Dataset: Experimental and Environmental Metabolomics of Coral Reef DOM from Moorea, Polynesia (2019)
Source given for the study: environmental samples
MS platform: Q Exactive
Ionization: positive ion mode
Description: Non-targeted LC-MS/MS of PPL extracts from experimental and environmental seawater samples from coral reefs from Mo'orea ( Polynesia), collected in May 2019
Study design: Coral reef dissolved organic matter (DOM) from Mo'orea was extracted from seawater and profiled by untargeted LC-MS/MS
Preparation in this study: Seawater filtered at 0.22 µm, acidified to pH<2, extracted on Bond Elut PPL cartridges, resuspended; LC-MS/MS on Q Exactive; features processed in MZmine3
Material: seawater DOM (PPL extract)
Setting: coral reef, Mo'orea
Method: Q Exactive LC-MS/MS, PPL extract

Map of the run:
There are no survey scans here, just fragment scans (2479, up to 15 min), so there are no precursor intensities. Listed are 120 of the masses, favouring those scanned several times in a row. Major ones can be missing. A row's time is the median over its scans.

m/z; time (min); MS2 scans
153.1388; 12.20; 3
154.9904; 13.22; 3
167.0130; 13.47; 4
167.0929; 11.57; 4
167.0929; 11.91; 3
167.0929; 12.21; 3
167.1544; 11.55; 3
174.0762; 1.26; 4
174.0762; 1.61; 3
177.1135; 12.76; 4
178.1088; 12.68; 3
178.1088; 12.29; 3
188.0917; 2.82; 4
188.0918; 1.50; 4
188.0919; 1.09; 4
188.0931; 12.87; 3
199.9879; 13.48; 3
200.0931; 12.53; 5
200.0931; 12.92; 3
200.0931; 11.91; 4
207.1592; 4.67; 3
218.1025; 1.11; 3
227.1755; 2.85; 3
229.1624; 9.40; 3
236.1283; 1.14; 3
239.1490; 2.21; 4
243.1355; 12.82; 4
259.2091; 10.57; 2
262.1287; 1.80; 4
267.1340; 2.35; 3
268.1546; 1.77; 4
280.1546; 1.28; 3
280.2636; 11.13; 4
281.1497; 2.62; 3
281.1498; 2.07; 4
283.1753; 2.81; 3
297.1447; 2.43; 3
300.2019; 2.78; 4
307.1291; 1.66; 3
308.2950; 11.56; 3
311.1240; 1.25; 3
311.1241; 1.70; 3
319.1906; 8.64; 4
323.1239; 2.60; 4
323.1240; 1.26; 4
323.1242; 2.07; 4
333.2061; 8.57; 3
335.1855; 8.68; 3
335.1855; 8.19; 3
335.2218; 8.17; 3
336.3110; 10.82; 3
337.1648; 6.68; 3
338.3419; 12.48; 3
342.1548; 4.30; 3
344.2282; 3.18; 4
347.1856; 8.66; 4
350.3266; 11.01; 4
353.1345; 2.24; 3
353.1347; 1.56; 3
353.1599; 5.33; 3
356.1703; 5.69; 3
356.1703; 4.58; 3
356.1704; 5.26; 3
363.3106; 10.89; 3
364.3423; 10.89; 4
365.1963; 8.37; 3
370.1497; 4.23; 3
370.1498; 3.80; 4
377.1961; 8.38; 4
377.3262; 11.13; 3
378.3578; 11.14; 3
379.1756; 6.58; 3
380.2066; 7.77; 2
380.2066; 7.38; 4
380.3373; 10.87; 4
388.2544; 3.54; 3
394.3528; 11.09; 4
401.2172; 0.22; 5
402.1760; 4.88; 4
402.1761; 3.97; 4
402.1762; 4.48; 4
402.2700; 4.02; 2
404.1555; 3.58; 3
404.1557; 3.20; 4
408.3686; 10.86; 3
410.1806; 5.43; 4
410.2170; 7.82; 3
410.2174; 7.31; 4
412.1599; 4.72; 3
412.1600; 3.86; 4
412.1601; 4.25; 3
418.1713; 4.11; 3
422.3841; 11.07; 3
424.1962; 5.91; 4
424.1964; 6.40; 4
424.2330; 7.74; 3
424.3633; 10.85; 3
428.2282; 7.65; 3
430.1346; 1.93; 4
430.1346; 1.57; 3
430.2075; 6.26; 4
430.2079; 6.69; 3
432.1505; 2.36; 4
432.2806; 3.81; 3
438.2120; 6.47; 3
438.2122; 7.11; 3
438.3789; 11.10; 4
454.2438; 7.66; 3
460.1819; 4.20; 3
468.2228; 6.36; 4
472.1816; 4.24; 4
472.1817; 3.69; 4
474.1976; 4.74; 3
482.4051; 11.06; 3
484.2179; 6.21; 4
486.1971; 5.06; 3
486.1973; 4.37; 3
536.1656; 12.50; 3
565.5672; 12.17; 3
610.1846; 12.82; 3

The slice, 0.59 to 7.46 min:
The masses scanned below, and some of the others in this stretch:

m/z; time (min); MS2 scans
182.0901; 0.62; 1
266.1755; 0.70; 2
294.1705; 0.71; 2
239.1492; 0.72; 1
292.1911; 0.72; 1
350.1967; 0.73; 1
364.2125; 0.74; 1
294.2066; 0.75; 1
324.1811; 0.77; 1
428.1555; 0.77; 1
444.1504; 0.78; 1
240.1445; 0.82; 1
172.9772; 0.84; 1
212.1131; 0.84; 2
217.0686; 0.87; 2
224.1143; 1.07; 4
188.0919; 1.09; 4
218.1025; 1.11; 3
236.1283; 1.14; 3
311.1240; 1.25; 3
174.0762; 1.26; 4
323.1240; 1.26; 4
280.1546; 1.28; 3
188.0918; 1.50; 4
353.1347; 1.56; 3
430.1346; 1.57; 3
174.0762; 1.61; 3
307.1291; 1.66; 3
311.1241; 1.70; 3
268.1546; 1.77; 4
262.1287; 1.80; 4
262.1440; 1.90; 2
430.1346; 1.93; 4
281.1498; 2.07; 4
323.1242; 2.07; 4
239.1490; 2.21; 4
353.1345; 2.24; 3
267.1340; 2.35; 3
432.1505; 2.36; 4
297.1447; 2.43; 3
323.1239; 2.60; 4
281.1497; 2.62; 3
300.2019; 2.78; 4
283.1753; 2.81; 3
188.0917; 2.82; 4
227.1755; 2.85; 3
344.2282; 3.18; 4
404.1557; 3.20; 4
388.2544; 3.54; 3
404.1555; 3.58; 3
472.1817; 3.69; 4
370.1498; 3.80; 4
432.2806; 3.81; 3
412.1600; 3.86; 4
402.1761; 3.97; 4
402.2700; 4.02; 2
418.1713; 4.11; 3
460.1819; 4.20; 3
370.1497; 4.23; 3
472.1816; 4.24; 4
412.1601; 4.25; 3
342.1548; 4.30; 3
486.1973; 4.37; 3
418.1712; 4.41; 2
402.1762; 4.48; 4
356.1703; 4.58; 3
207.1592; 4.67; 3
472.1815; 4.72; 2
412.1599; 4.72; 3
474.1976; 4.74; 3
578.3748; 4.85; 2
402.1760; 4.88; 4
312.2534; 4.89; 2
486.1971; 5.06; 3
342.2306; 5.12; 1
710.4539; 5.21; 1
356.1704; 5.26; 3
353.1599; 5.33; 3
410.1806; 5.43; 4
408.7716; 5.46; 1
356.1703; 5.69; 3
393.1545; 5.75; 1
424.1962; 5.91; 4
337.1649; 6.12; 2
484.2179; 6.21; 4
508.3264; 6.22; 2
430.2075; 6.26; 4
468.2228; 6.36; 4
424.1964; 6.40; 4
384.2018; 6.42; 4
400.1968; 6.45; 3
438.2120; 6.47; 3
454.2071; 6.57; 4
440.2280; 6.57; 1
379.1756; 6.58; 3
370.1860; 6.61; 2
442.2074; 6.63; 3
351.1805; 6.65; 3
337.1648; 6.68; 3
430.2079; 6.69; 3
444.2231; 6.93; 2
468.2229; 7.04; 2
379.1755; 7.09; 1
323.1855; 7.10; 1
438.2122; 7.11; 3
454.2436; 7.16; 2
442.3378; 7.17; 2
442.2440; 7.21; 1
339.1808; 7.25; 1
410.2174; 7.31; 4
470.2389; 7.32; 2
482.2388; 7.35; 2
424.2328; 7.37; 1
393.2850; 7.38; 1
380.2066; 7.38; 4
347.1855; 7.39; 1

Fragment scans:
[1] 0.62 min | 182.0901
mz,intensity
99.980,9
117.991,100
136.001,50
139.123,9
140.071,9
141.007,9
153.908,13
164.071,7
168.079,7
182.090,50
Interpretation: Ion formula probably C6H13N3NaO2+. Another ion of the same compound would help confirm this. Some main peaks are unassigned, so the spectrum may be mixed.

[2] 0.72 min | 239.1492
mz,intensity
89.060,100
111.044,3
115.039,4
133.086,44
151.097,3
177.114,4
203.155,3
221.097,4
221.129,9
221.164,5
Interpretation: Likely pentaethylene glycol, OCCOCCOCCOCCOCCO (C10H22O6, [M+H]+). Class: Organooxygen compounds.
Annotated peaks:
133.086 C6H13O3+ (*CCOCCOCCO)
115.039 C5H7O3+
89.060 C4H9O2+ (*CCOCCO)
Structure candidates for C10H22O6 [M+H]+, most likely first:
pentaethylene glycol, OCCOCCOCCOCCOCCO, p=0.83
other, p=0.17

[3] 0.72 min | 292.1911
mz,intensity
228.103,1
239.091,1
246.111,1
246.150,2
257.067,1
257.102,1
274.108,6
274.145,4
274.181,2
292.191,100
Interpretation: Ion formula probably C17H26NO3+. This scan alone may not settle the call.

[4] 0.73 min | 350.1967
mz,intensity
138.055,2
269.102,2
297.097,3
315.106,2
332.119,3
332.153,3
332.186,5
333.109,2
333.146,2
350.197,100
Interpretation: Ion C19H28NO5+, likely [M+H]+ of C19H27NO5; structure open. This scan alone may not settle the call.
Annotated peaks:
350.197 C19H28NO5+ (precursor)
332.186 C19H26NO4+
138.055 C7H8NO2+

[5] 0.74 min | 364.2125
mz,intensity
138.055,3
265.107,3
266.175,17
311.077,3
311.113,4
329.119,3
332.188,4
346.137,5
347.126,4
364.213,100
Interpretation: Ion formula probably C20H30NO5+. The call may need more than this one scan.

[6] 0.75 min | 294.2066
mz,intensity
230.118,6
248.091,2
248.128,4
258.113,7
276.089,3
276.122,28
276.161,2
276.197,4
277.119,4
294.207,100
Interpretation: Precursor loses H2O to 276.197. No formula scored well. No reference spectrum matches.

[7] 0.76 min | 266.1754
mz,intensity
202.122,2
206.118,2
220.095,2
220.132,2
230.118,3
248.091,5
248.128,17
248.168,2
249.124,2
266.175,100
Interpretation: Composition C15H24NO3+; not identified further. This scan alone may not settle the call.

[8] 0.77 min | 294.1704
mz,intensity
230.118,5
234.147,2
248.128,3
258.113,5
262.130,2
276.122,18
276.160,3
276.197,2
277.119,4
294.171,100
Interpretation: Composition C16H24NO4+; not identified further. This scan alone may not settle the call.

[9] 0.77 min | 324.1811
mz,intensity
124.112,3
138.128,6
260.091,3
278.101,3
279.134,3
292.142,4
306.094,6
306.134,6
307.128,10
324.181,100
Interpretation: Ion formula probably C17H26NO5+. This scan alone may not settle the call.
Annotated peaks:
324.181 C17H26NO5+ (precursor)
138.128 C9H16N+
124.112 C8H14N+
Structure candidates, most likely first:
Tenulin, CC1CC2OC(=O)C3(C)C2C(OC3(C)O)C2(C)C(=O)C=CC12 as [M+NH4]+, p=0.06
17-hydroxylated guignardone A, C=C(CO)C1CCC2(C)OC3=C(CC12)C(=O)C1(O)COC3C1 as [M+NH4]+, p=0.05
Alloxydim, C=CCON=C(CCC)C1=C(O)C(C(=O)OC)C(C)(C)CC1=O as [M+H]+, p=0.04
other, p=0.85

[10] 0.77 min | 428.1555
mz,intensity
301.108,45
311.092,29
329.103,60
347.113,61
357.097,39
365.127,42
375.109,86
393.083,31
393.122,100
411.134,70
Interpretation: Composition C19H26NO10+; not identified further. This scan alone may not settle the call.
Annotated peaks:
375.109 C19H19O8+
357.097 C19H17O7+
347.113 C18H19O7+
329.103 C18H17O6+
311.092 C18H15O5+
301.108 C17H17O5+

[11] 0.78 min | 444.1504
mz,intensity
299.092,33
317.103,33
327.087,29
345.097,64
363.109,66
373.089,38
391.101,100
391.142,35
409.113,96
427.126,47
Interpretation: Ion C19H26NO11+, likely [M+NH4]+ of C19H22O11; structure open.
Annotated peaks:
409.113 C19H21O10+
363.109 C18H19O8+
345.097 C18H17O7+
327.087 C18H15O6+
317.103 C17H17O6+
299.092 C17H15O5+

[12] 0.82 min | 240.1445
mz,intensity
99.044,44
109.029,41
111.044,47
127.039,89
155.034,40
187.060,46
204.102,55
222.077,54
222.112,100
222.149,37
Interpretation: Ion formula probably C9H22NO6+. The call may need more than this one scan.

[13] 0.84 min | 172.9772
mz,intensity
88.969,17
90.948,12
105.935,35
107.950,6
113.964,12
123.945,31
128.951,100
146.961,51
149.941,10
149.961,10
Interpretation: Likely inorganic or metal-containing ion.

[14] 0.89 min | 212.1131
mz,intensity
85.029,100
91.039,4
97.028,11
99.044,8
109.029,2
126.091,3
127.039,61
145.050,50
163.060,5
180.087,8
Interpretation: [M+NH4]+ of C7H14O6; a weak lead is Methyl beta-galactoside, COC1OC(CO)C(O)C(O)C1O or something close to it. Class: Organooxygen compounds.
Annotated peaks:
180.087 C6H14NO5+
163.060 C6H11O5+
145.050 C6H9O4+
127.039 C6H7O3+
99.044 C5H7O2+
97.028 C5H5O2+
85.029 C4H5O2+

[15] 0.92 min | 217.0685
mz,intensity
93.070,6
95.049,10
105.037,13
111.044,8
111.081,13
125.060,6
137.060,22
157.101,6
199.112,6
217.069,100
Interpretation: Appears at about the same time as scan 14, and the two masses fit one molecule, C7H14O6, as [M+NH4]+ there and [M+Na]+ here. The ion is then C7H14NaO6+.

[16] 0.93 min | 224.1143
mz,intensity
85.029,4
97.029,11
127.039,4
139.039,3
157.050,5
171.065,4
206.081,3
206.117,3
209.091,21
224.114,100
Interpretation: Ion formula probably C9H14N5O2+.
Annotated peaks:
224.114 C9H14N5O2+ (precursor)
209.091 C8H11N5O2+•
97.029 C5H5O2+
85.029 C4H5O2+

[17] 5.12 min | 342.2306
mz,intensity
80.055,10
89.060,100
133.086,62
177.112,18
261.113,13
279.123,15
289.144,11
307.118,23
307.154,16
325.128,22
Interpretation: Small ions: 133.086 C6H13O3+, 89.060 C4H9O2+. No formula scored well. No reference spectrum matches.

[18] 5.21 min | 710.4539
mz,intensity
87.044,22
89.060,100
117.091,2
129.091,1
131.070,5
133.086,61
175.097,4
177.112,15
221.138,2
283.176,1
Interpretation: Ion C31H68NO16+, likely [M+NH4]+ of C31H64O16; structure open.
Annotated peaks:
177.112 C8H17O4+
133.086 C6H13O3+
131.070 C6H11O3+
89.060 C4H9O2+
87.044 C4H7O2+
Structure candidates for C31H64O16 [M+NH4]+, most likely first:
COCCOCCOCCOCCOCCOCCOCCOCCOCCOCCOCCOCCOCCOCCOCCO, p=0.15
OCCOCCOCCOCCOCCOCCOCCCOCCOCCOCCOCCOCCOCCOCCOCCO (in silico), p=0.03
CC(COCCOCCOCCOCCOCCOCCOCCO)OCCOCCOCCOCCOCCOCCOCCO (in silico), p=0.03
OCCOCCOCCOCCOCCOCCOCCOCCCOCCOCCOCCOCCOCCOCCOCCO (in silico), p=0.03
other, p=0.76

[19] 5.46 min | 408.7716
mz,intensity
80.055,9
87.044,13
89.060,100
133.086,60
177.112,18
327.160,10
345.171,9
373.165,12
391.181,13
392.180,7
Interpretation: Small ions: 133.086 C6H13O3+, 89.060 C4H9O2+, 87.044 C4H7O2+. No formula scored well. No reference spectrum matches.

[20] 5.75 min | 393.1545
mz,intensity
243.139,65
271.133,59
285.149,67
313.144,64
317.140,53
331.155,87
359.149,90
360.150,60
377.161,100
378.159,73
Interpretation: Ion C20H25O8+, likely [M+H]+ of C20H24O8; structure open.
Annotated peaks:
331.155 C19H23O5+
313.144 C19H21O4+
285.149 C18H21O3+
271.133 C17H19O3+
243.139 C16H19O2+

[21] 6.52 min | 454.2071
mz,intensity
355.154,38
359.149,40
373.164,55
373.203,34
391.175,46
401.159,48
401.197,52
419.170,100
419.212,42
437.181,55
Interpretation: Ion C22H32NO9+, likely [M+NH4]+ of C22H28O9; structure open.
Annotated peaks:
437.181 C22H29O9+
419.170 C22H27O8+
391.175 C21H27O7+
373.164 C21H25O6+
359.149 C20H23O6+
355.154 C21H23O5+

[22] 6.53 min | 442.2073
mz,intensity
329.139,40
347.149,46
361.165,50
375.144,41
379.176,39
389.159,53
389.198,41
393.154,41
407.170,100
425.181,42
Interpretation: Ion C21H32NO9+, likely [M+NH4]+ of C21H28O9; structure open.
Annotated peaks:
425.181 C21H29O9+
407.170 C21H27O8+
393.154 C20H25O8+
389.159 C21H25O7+
379.176 C20H27O7+
375.144 C20H23O7+
361.165 C20H25O6+
347.149 C19H23O6+
329.139 C19H21O5+

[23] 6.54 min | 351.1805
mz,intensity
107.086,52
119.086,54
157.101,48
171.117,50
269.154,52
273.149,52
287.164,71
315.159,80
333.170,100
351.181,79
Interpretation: Composition C19H27O6+; not identified further.
Annotated peaks:
351.181 C19H27O6+ (precursor)
333.170 C19H25O5+
315.159 C19H23O4+
287.164 C18H23O3+
273.149 C17H21O3+
269.154 C18H21O2+
171.117 C13H15+
157.101 C12H13+
119.086 C9H11+
107.086 C8H11+

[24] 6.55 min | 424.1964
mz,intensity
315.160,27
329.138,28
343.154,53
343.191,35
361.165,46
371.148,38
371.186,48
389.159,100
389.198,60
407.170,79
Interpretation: Ion C21H30NO8+, likely [M+NH4]+ of C21H26O8; structure open.
Annotated peaks:
407.170 C21H27O8+
389.159 C21H25O7+
371.148 C21H23O6+
361.165 C20H25O6+
343.154 C20H23O5+
329.138 C19H21O5+
315.160 C19H23O4+

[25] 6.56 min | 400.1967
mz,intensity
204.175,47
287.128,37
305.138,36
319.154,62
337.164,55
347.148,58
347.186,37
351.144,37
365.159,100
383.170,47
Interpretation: Composition C19H30NO8+; not identified further.
Annotated peaks:
383.170 C19H27O8+
365.159 C19H25O7+
351.144 C18H23O7+
347.148 C19H23O6+
337.164 C18H25O6+
319.154 C18H23O5+
305.138 C17H21O5+
287.128 C17H19O4+
204.175 C14H22N+

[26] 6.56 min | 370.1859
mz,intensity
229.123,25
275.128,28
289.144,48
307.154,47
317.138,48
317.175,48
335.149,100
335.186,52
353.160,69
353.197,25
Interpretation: Ion C18H28NO7+, likely [M+NH4]+ of C18H24O7; structure open.
Annotated peaks:
353.160 C18H25O7+
335.149 C18H23O6+
317.138 C18H21O5+
307.154 C17H23O5+
289.144 C17H21O4+
275.128 C16H19O4+
229.123 C15H17O2+

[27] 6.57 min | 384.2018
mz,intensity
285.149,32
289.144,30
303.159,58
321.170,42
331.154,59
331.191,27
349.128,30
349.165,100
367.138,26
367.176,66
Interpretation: Ion C19H30NO7+, likely [M+NH4]+ of C19H26O7; structure open.
Annotated peaks:
367.176 C19H27O7+
349.165 C19H25O6+
331.154 C19H23O5+
321.170 C18H25O5+
303.159 C18H23O4+
289.144 C17H21O4+
285.149 C18H21O3+

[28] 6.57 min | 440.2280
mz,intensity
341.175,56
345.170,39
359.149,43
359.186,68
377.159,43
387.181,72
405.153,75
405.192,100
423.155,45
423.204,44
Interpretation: Ion C22H34NO8+, likely [M+NH4]+ of C22H30O8; structure open.
Annotated peaks:
405.192 C22H29O7+
387.181 C22H27O6+
377.159 C20H25O7+
359.186 C21H27O5+
359.149 C20H23O6+
345.170 C20H25O5+
341.175 C21H25O4+

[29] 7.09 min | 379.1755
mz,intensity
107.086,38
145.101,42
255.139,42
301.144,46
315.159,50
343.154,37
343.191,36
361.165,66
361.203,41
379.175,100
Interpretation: Composition C20H27O7+; not identified further. This scan alone may not settle the call.
Annotated peaks:
379.175 C20H27O7+ (precursor)
361.165 C20H25O6+
343.154 C20H23O5+
315.159 C19H23O4+
301.144 C18H21O4+
255.139 C17H19O2+
145.101 C11H13+
107.086 C8H11+

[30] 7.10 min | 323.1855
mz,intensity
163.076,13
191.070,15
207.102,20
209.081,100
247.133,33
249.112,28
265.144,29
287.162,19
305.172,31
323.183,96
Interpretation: No formula scored well. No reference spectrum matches.

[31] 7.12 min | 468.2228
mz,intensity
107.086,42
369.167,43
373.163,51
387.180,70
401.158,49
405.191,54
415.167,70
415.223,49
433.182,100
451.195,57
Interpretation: Composition C23H34NO9+; not identified further.
Annotated peaks:
405.191 C22H29O7+
387.180 C22H27O6+
107.086 C8H11+

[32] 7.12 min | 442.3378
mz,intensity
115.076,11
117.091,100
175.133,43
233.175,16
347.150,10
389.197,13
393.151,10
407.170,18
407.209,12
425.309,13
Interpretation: [M+NH4]+ of C21H44O8; a weak lead is PPG (7), CC(O)COC(C)COC(C)COC(C)COC(C)COC(C)COC(C)CO or something close to it. This scan alone may not settle the call.
Annotated peaks:
233.175 C12H25O4+
175.133 C9H19O3+
117.091 C6H13O2+
115.076 C6H11O2+
Structure candidates for C21H44O8 [M+NH4]+, most likely first:
PPG (7), CC(O)COC(C)COC(C)COC(C)COC(C)COC(C)COC(C)CO, p=0.07
OCCCOCCCOCCCOCCCOCCCOCCCOCCCO, p=0.03
other, p=0.90

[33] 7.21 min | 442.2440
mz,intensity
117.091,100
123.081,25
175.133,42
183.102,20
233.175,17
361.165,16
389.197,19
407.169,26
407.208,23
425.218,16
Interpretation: Ion C22H36NO8+, likely [M+NH4]+ of C22H32O8; structure open.
Annotated peaks:
425.218 C22H33O8+
407.208 C22H31O7+
389.197 C22H29O6+
361.165 C20H25O6+
233.175 C12H25O4+
183.102 C10H15O3+
175.133 C9H19O3+
123.081 C8H11O+
117.091 C6H13O2+

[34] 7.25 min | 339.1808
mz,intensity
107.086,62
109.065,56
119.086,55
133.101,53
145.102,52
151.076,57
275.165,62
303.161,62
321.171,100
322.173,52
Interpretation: Ion formula probably C18H27O6+.
Annotated peaks:
275.165 C17H23O3+
151.076 C9H11O2+
145.102 C11H13+
133.101 C10H13+
119.086 C9H11+
109.065 C7H9O+
107.086 C8H11+

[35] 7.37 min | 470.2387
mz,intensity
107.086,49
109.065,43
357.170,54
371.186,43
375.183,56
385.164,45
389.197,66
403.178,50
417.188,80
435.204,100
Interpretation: Composition C23H36NO9+; not identified further.
Annotated peaks:
389.197 C22H29O6+
371.186 C22H27O5+
357.170 C21H25O5+
109.065 C7H9O+
107.086 C8H11+

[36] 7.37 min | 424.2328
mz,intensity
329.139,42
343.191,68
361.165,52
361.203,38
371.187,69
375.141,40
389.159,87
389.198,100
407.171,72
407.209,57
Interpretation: Ion C22H34NO7+, likely [M+NH4]+ of C22H30O7; structure open.

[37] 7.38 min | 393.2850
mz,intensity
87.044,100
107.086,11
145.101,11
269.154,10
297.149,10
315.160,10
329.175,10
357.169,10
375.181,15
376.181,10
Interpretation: Small ions: 145.101 C11H13+, 107.086 C8H11+, 87.044 C4H7O2+. Candidate ion formulas, none certain: C20H41O7+, score 0.17. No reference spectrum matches.

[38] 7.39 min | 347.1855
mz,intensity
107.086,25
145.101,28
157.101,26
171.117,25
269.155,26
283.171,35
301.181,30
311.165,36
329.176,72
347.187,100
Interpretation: Composition C20H27O5+; not identified further.
Annotated peaks:
347.187 C20H27O5+ (precursor)
311.165 C20H23O3+
283.171 C19H23O2+
269.155 C18H21O2+
171.117 C13H15+
157.101 C12H13+
145.101 C11H13+
107.086 C8H11+

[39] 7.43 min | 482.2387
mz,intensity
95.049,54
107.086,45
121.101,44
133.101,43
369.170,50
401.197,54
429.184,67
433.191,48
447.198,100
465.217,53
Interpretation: Composition C24H36NO9+; not identified further.
Annotated peaks:
401.197 C23H29O6+
369.170 C22H25O5+
133.101 C10H13+
121.101 C9H13+
107.086 C8H11+
95.049 C6H7O+

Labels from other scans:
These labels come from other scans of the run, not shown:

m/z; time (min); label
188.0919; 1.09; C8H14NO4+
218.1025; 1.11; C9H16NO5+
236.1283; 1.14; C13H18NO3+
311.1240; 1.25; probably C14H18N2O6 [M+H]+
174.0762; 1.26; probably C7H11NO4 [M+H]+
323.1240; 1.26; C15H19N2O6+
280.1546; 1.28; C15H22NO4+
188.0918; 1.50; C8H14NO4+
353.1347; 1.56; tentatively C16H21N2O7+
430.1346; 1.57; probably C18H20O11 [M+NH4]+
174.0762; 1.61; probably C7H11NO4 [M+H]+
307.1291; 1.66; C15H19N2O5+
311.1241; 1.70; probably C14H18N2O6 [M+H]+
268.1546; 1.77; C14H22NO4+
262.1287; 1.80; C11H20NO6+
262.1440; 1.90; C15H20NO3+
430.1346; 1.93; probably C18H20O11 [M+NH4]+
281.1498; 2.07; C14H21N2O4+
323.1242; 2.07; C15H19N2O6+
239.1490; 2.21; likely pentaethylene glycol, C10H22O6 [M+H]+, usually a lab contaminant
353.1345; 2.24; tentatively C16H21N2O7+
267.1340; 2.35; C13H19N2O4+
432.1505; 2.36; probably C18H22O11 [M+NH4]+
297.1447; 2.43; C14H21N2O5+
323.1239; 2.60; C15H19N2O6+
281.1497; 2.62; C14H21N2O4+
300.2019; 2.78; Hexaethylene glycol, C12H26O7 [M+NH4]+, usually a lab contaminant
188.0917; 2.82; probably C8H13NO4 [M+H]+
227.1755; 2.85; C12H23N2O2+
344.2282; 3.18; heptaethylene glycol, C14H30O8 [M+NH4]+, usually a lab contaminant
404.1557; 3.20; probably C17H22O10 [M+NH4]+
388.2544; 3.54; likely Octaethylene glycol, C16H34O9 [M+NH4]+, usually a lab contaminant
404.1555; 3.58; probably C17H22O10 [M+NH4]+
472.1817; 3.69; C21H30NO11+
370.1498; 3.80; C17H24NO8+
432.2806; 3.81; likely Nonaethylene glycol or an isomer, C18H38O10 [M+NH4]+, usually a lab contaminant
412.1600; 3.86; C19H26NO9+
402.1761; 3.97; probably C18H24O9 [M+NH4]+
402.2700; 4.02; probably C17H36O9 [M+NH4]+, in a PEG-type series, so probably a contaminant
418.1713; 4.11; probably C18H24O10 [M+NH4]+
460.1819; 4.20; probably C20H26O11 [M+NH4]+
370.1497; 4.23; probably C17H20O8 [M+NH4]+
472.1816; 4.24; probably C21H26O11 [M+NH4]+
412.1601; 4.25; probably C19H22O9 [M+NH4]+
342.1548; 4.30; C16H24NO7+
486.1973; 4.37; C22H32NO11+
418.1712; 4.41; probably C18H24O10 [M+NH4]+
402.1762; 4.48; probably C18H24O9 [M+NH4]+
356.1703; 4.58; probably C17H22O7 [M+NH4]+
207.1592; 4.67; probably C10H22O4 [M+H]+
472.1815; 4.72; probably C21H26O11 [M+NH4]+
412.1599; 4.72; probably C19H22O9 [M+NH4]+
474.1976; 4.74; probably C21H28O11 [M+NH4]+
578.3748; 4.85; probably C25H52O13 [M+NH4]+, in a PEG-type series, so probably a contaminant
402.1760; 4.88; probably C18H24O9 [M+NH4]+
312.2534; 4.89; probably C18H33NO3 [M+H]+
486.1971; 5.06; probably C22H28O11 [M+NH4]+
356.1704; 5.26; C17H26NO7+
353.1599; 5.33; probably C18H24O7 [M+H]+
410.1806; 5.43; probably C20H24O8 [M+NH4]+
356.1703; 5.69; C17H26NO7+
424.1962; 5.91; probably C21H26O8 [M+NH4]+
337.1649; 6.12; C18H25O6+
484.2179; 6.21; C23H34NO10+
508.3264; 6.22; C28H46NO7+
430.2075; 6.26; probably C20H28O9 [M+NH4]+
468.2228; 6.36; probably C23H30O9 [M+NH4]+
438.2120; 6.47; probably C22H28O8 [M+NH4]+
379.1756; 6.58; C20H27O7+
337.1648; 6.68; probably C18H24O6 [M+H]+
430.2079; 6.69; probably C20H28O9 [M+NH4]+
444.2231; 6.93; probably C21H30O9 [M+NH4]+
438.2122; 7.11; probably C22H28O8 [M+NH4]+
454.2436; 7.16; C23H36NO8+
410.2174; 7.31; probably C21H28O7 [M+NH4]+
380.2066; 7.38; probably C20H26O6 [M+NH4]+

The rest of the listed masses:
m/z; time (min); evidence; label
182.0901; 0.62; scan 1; tentatively C6H13N3NaO2+ (the spectrum may be mixed)
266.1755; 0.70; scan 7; probably C15H24NO3+
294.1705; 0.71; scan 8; probably C16H24NO4+
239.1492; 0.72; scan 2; likely pentaethylene glycol, C10H22O6 [M+H]+, usually a lab contaminant
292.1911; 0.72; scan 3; tentatively C17H26NO3+
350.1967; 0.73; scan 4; probably C19H27NO5 [M+H]+
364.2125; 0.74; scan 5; tentatively C20H30NO5+
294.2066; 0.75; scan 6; unknown
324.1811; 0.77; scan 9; tentatively C17H26NO5+
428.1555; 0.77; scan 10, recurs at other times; probably C19H26NO10+ (perhaps background, or a peak's tail)
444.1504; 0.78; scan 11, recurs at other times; probably C19H22O11 [M+NH4]+ (perhaps background, or a peak's tail)
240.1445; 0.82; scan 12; tentatively C9H22NO6+
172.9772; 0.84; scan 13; probably an inorganic or metal-containing ion
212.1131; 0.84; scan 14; tentatively Methyl beta-galactoside or an isomer, C7H14O6 [M+NH4]+
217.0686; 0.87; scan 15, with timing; probably [M+Na]+ of the molecule that gives 212.1131 (tentatively Methyl beta-galactoside or an isomer)
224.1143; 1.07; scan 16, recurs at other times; tentatively C9H14N5O2+ (perhaps background, or a peak's tail)
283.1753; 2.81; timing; probably [M+H]+ of the molecule that gives 300.2019 (Hexaethylene glycol), usually a lab contaminant
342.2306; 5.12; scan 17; unknown
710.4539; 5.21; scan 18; probably C31H64O16 [M+NH4]+, in a PEG-type series, so probably a contaminant
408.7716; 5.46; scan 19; unknown
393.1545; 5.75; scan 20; probably C20H24O8 [M+H]+
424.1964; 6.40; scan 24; probably C21H26O8 [M+NH4]+
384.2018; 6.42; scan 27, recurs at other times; probably C19H26O7 [M+NH4]+ (perhaps background, or a peak's tail)
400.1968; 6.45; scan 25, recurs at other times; C19H30NO8+ (perhaps background, or a peak's tail)
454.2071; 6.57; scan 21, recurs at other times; probably C22H28O9 [M+NH4]+ (perhaps background, or a peak's tail)
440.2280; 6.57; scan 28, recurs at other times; probably C22H30O8 [M+NH4]+ (perhaps background, or a peak's tail)
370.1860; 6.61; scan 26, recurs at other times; probably C18H24O7 [M+NH4]+ (perhaps background, or a peak's tail)
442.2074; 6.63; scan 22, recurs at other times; probably C21H28O9 [M+NH4]+ (perhaps background, or a peak's tail)
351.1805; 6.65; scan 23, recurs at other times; C19H27O6+ (perhaps background, or a peak's tail)
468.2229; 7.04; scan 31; C23H34NO9+
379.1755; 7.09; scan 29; probably C20H27O7+
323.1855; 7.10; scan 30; unknown
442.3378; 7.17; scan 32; tentatively PPG (7) or an isomer, C21H44O8 [M+NH4]+, usually a lab contaminant
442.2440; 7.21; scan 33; probably C22H32O8 [M+NH4]+
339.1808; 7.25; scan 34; tentatively C18H27O6+
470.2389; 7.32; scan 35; C23H36NO9+
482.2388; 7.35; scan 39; C24H36NO9+
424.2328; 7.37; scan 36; probably C22H30O7 [M+NH4]+
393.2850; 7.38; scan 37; unknown
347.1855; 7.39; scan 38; C20H27O5+

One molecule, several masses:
- At 0.84 min, 2 masses probably come from one molecule, tentatively Methyl beta-galactoside or an isomer (C7H14O6): 212.1131 [M+NH4]+ and 217.0686 [M+Na]+.
- At 2.78 min, 2 masses probably come from one molecule, Hexaethylene glycol (C12H26O7), usually a lab contaminant: 300.2019 [M+NH4]+ and 283.1753 [M+H]+.